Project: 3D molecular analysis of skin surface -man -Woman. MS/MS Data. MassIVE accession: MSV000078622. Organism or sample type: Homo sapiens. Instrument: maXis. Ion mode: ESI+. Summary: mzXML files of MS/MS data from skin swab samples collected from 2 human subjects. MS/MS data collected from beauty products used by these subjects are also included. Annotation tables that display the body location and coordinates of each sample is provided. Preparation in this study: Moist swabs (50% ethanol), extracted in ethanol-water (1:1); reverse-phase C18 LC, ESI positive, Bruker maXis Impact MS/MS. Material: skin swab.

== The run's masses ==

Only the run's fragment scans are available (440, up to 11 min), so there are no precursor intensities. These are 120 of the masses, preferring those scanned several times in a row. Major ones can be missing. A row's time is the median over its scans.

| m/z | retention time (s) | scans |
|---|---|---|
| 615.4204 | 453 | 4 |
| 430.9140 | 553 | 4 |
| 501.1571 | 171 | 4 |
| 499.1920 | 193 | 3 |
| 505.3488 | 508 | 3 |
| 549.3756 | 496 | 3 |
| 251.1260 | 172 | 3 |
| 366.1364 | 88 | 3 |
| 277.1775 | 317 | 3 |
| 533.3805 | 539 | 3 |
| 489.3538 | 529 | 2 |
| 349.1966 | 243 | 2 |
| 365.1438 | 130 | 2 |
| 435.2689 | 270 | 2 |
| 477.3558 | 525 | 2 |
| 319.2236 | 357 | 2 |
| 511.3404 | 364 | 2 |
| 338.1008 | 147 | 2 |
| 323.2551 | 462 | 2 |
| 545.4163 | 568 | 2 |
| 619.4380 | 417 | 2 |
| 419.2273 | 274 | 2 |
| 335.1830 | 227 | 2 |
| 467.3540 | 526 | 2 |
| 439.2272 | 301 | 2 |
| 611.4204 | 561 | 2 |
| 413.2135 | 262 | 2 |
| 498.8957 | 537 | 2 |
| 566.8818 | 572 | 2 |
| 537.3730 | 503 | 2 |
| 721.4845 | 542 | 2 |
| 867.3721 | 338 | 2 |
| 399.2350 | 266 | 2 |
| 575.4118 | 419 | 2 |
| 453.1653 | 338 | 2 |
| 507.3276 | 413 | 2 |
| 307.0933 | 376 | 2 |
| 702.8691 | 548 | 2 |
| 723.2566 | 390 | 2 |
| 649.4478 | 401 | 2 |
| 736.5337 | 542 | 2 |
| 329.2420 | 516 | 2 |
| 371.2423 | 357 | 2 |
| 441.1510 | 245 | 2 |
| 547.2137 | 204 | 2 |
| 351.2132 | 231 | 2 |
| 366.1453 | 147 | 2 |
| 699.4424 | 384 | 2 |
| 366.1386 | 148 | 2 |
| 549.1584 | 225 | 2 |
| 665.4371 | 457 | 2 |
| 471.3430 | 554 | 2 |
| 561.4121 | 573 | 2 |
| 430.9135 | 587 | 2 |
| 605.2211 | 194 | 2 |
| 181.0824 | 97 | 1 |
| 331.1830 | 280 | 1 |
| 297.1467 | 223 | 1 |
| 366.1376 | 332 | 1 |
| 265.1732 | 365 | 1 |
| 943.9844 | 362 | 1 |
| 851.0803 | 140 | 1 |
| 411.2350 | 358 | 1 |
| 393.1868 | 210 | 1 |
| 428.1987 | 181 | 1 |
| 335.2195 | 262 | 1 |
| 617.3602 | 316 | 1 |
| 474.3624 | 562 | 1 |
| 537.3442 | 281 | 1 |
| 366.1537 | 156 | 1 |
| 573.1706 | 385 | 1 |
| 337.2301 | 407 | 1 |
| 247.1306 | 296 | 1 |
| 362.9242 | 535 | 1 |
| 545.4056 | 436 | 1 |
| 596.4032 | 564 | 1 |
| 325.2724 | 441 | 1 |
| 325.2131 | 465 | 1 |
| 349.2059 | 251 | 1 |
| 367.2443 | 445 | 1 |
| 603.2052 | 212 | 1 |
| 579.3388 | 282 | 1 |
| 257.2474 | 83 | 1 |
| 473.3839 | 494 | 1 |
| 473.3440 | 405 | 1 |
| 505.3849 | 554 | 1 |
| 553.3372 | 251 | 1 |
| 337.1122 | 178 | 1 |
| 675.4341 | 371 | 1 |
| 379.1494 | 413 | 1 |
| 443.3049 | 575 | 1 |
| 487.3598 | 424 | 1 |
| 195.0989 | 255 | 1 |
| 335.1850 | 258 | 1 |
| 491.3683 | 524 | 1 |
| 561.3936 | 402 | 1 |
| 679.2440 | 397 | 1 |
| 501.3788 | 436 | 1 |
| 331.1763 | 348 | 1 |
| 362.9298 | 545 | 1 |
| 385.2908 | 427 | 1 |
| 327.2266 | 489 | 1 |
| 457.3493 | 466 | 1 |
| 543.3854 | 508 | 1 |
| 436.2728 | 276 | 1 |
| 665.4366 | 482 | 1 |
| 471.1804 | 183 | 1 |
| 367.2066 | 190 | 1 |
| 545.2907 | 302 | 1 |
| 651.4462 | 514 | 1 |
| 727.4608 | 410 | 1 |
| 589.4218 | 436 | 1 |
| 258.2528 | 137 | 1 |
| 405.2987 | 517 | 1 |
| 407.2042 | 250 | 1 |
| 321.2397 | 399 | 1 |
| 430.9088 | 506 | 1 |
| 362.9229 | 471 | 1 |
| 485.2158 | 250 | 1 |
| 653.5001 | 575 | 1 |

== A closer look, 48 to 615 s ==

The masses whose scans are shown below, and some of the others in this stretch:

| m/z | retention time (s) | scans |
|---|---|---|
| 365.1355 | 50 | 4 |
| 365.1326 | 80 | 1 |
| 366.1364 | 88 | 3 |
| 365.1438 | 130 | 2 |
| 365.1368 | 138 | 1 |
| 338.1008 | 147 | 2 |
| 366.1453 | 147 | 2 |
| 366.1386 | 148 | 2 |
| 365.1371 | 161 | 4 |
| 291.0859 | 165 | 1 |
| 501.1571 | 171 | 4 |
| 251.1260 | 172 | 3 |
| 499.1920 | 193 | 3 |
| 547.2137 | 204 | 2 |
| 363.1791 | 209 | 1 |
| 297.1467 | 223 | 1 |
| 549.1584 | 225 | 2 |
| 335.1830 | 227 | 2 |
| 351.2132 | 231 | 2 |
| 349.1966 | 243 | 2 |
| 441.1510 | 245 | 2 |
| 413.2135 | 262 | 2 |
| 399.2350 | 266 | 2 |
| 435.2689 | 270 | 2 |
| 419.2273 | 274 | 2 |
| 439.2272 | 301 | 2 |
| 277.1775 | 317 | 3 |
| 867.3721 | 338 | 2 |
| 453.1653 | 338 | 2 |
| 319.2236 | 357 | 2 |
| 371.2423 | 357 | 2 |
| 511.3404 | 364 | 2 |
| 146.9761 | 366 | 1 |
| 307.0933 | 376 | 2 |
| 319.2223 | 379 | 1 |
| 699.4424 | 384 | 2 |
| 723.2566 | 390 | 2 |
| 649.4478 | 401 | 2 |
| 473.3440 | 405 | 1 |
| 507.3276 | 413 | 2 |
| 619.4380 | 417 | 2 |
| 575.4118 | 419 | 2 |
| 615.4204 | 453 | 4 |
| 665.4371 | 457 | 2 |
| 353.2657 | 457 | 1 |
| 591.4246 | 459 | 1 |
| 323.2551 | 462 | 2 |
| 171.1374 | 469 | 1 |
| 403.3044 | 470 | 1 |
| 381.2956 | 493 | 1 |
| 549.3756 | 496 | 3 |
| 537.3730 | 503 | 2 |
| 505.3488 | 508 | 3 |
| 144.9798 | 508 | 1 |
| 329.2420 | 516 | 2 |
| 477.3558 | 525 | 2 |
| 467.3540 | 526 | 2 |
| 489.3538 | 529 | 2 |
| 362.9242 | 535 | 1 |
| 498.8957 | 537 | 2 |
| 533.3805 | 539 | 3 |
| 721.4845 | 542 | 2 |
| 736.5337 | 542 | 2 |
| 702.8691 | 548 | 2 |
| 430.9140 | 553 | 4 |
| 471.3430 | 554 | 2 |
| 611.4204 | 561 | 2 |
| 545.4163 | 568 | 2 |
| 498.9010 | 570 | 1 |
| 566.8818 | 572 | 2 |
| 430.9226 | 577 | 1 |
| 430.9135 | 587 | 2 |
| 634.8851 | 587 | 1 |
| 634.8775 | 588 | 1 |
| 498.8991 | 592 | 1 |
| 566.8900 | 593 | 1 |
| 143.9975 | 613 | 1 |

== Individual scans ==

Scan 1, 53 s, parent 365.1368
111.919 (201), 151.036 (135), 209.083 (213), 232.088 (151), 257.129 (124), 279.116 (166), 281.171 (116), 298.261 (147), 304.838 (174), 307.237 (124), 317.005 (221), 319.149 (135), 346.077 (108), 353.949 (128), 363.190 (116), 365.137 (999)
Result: Ion formula C20H22NaO5+; adduct and structure open. Another ion of the same compound would help confirm this.

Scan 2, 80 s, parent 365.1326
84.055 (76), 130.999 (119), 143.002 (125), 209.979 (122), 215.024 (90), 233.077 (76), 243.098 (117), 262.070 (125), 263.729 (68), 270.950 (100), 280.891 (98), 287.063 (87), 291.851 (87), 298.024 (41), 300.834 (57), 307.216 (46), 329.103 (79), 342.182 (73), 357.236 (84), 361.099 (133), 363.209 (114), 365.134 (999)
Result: Ion formula probably C20H22NaO5+. Another ion of the same compound would help confirm this.

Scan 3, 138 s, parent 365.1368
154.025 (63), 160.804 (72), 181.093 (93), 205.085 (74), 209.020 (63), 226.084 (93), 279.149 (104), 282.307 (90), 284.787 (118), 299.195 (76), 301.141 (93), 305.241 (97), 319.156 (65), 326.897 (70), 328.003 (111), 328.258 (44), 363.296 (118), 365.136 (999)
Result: Ion formula probably C20H22NaO5+. Another ion of the same compound would help confirm this.

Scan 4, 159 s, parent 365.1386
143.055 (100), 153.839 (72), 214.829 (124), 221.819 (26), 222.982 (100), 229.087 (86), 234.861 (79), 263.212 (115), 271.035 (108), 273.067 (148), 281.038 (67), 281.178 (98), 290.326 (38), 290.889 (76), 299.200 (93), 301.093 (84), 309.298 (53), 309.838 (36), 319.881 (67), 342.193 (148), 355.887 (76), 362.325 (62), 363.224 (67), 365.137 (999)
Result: Ion formula C20H22NaO5+; adduct and structure open. Another ion of the same compound would help confirm this.

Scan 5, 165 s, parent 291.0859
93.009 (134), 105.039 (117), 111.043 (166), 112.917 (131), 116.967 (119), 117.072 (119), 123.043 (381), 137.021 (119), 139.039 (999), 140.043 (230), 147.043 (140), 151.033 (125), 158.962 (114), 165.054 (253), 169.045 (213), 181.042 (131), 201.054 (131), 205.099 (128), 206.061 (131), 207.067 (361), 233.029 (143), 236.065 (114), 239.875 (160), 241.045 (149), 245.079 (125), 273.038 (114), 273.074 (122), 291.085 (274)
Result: Tentatively epicatechin, Oc1cc(O)c2c(c1)OC(c1ccc(O)c(O)c1)C(O)C2 (C15H14O6, [M+H]+). Some main peaks are unassigned, so the spectrum may be mixed.

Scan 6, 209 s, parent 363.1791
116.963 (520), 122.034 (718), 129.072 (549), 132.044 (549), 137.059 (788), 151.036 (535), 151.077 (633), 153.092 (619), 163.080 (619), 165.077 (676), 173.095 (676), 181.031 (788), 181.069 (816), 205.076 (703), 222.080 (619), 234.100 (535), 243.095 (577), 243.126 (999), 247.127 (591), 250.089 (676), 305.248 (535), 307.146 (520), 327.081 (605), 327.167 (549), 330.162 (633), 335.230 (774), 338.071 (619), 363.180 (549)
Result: Ion formula probably C20H27O6+. A better scan would help confirm this. Some main peaks are unassigned, so the spectrum may be mixed.

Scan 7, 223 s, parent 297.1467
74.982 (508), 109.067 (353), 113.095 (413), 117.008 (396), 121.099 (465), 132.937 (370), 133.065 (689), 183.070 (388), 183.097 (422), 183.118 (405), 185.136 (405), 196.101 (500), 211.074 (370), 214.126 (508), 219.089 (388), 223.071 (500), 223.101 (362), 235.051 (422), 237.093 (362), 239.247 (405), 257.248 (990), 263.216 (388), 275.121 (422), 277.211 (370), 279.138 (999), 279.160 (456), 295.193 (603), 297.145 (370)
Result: Ion formula probably C14H21N2O5+. This spectrum alone may not be enough to confirm it. Some main peaks are unassigned, so the spectrum may be mixed.

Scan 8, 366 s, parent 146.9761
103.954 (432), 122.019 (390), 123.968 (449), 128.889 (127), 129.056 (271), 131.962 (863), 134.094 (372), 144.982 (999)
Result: Reads as inorganic or metal-containing ion. (p = 0.65)

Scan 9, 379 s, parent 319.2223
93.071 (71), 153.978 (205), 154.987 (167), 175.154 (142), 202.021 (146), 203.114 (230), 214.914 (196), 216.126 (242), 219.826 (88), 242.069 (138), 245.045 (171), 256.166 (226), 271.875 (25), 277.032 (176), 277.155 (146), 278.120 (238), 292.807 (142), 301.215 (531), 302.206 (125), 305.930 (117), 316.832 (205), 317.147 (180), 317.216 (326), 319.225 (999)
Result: Ion formula probably C18H32NaO3+. Another ion of the same compound would help confirm this. Some main peaks are unassigned, so the spectrum may be mixed.

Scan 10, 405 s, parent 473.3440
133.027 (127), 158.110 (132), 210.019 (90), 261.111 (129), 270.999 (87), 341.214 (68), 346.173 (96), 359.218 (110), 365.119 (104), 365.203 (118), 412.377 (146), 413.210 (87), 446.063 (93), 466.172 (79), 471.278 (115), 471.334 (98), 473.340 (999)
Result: Ion formula probably C24H50NaO7+. Another ion of the same compound would help confirm this.

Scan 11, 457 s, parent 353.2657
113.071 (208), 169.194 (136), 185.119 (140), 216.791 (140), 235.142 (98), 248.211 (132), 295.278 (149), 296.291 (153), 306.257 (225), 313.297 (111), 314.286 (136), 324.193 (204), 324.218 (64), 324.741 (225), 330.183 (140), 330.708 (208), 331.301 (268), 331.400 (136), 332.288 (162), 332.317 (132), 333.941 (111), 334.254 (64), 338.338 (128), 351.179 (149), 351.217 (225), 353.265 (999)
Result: Ion formula probably C19H38NaO4+. Another ion of the same compound would help confirm this. Some main peaks are unassigned, so the spectrum may be mixed.

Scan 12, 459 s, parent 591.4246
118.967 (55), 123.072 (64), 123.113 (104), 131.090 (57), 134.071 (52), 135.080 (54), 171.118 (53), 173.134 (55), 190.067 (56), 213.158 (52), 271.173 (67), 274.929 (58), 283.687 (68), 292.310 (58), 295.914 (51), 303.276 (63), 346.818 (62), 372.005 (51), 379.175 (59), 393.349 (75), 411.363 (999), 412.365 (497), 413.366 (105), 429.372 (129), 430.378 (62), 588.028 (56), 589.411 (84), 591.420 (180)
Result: Ion formula probably C35H59O7+. (p = 0.78).
Peak formulas, by exact mass: 135.080 C9H11O+; 171.118 C13H15+; 173.134 C13H17+; 379.175 C20H27O7+; 393.349 C29H45+ (loss of C6H14O7); 411.363 C29H47O+ (loss of C6H12O6); 429.372 C29H49O2+ (loss of C6H10O5); 591.420 C35H59O7+ (precursor)

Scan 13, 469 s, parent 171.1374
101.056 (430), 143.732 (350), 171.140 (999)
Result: Ion formula probably C10H19O2+. Possibly formed in the source.

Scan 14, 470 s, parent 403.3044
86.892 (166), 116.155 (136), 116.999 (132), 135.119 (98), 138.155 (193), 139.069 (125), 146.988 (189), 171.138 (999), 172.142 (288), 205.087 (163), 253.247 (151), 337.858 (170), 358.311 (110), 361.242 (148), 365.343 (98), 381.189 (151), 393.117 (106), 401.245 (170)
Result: Ion formula probably C22H43O6+. Another ion of the same compound would help confirm this. Some main peaks are unassigned, so the spectrum may be mixed.

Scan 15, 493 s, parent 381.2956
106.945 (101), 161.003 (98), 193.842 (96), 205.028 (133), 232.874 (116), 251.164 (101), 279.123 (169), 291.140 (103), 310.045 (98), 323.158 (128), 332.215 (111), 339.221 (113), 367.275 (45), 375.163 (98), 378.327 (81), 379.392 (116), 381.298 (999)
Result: Ion formula probably C21H42NaO4+. Another ion of the same compound would help confirm this.

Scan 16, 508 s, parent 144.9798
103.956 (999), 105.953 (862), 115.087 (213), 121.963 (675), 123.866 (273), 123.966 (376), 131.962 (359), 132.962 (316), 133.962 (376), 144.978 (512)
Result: Reads as inorganic or metal-containing ion. (p = 0.80)

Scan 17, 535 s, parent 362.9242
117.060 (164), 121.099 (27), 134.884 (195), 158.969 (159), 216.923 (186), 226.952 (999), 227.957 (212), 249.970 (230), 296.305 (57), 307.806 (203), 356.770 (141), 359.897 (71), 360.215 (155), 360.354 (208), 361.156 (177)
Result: Reads as salt cluster ion. (p = 0.65)

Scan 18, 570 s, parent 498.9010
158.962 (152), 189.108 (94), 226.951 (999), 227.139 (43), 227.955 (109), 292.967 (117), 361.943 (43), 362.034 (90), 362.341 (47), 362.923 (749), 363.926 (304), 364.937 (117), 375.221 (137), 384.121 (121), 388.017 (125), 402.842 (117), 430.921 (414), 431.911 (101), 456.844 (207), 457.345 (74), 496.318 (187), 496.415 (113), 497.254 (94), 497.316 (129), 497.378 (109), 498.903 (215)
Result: Reads as salt cluster ion. A better scan would help confirm this. (p = 0.69)

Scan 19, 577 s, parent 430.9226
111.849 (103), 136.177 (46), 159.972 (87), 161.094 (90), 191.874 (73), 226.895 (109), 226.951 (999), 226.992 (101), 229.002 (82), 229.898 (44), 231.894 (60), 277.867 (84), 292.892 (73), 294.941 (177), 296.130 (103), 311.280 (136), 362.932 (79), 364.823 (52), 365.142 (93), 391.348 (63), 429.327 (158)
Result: Reads as inorganic or metal-containing ion. (p = 0.65)

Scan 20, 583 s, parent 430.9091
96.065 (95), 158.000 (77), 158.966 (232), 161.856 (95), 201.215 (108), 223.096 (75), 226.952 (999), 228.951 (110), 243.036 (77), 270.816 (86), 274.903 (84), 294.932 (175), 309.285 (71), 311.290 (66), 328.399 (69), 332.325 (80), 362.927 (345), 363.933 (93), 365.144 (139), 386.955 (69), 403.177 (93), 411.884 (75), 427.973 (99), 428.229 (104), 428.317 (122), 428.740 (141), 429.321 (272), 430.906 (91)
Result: Reads as inorganic or metal-containing ion. A better scan would help confirm this. (p = 0.67)

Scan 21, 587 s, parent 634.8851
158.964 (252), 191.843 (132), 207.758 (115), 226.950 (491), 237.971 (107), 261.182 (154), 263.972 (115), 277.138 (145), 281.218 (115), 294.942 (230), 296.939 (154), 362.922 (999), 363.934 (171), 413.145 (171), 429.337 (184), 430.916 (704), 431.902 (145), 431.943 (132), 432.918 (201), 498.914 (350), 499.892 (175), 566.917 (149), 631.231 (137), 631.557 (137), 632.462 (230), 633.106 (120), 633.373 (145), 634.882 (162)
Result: Reads as inorganic or metal-containing ion. (p = 0.65)

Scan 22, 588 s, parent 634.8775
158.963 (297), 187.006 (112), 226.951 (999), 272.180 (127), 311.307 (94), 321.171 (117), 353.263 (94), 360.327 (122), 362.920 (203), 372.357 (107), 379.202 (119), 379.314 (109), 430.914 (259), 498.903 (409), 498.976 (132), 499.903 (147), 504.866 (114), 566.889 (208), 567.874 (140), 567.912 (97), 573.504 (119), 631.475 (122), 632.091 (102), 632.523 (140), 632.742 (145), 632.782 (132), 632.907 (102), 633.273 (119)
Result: Reads as salt cluster ion. (p = 0.65)

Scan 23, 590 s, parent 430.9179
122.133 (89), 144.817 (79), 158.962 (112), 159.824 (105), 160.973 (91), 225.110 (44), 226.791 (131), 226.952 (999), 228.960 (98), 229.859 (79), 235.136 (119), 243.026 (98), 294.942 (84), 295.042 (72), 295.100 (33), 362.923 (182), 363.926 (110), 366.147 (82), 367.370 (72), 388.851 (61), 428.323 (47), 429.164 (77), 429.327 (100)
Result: Reads as inorganic or metal-containing ion. (p = 0.65)

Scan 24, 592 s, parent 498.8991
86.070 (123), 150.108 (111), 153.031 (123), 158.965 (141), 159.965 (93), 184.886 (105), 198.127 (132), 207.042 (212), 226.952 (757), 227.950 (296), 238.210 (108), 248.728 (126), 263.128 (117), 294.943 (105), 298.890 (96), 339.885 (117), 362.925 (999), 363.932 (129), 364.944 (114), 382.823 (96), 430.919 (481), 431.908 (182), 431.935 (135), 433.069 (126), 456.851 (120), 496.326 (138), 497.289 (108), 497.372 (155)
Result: Reads as salt cluster ion. (p = 0.65)

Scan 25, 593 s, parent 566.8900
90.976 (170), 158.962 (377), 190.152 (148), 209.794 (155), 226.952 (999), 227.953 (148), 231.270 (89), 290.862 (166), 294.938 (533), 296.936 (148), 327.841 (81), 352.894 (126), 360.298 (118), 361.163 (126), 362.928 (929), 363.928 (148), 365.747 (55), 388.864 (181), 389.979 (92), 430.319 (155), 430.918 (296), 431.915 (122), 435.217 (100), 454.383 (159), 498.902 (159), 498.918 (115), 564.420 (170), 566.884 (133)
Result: Reads as salt cluster ion. (p = 0.80)

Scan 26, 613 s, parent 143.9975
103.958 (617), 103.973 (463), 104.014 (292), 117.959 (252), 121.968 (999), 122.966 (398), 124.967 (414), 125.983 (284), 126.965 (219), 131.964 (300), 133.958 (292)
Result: Reads as inorganic or metal-containing ion. (p = 0.65)

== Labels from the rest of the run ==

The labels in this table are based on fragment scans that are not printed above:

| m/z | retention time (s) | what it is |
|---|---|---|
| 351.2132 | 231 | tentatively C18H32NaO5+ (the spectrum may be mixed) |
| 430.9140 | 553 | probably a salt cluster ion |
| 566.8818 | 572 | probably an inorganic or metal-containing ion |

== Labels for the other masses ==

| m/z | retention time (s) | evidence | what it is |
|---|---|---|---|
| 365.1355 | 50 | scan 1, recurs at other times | probably C20H22NaO5+ (perhaps background, or a peak's tail) |
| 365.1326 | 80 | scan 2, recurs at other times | tentatively C20H22NaO5+ (perhaps background, or a peak's tail) |
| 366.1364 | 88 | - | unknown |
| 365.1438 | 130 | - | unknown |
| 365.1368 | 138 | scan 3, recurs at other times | tentatively C20H22NaO5+ (perhaps background, or a peak's tail) |
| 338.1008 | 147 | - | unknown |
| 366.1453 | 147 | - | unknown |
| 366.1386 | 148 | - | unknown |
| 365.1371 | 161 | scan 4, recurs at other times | probably C20H22NaO5+ (perhaps background, or a peak's tail) |
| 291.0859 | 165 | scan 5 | tentatively epicatechin, C15H14O6 [M+H]+ (the spectrum may be mixed) |
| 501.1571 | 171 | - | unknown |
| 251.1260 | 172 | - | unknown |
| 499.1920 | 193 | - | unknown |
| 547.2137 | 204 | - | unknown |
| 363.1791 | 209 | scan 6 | tentatively C20H27O6+ (the spectrum may be mixed) |
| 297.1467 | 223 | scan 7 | tentatively C14H21N2O5+ (the spectrum may be mixed) |
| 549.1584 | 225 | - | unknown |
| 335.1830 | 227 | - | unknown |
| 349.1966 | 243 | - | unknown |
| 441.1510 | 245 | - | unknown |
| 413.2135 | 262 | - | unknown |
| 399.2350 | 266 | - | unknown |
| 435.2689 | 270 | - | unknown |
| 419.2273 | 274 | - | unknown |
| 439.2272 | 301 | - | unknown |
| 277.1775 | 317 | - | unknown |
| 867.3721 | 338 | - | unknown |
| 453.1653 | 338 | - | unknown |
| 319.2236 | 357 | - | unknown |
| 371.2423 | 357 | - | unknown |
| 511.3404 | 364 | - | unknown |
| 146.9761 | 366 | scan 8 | probably an inorganic or metal-containing ion |
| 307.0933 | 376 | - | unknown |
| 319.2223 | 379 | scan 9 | tentatively C18H32NaO3+ (the spectrum may be mixed) |
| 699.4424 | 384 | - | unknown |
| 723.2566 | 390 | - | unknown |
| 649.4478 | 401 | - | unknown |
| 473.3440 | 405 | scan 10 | tentatively C24H50NaO7+ |
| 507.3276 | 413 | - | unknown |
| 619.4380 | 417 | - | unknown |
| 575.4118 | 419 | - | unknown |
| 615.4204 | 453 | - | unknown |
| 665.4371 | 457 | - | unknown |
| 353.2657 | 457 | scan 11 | tentatively C19H38NaO4+ (the spectrum may be mixed) |
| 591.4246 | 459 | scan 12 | tentatively C35H59O7+ |
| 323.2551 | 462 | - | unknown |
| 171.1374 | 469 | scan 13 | tentatively C10H19O2+ |
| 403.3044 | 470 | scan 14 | tentatively C22H43O6+ (the spectrum may be mixed) |
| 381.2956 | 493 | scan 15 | tentatively C21H42NaO4+ |
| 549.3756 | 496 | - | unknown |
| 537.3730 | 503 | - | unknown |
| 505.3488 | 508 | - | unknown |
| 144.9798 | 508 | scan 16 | probably an inorganic or metal-containing ion |
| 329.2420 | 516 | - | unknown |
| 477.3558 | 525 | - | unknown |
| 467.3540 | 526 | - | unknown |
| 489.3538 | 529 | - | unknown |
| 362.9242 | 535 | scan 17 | probably a salt cluster ion |
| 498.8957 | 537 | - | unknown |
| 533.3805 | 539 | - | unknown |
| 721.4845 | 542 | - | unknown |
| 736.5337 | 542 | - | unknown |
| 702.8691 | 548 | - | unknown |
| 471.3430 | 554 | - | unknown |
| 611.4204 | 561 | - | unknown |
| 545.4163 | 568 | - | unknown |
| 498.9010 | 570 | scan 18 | probably a salt cluster ion |
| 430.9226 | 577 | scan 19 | probably an inorganic or metal-containing ion |
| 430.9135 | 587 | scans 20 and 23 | probably an inorganic or metal-containing ion |
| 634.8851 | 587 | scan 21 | probably an inorganic or metal-containing ion |
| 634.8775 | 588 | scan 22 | probably a salt cluster ion |
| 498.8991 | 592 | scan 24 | probably a salt cluster ion |
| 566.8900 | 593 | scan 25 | probably a salt cluster ion |
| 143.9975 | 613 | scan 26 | probably an inorganic or metal-containing ion |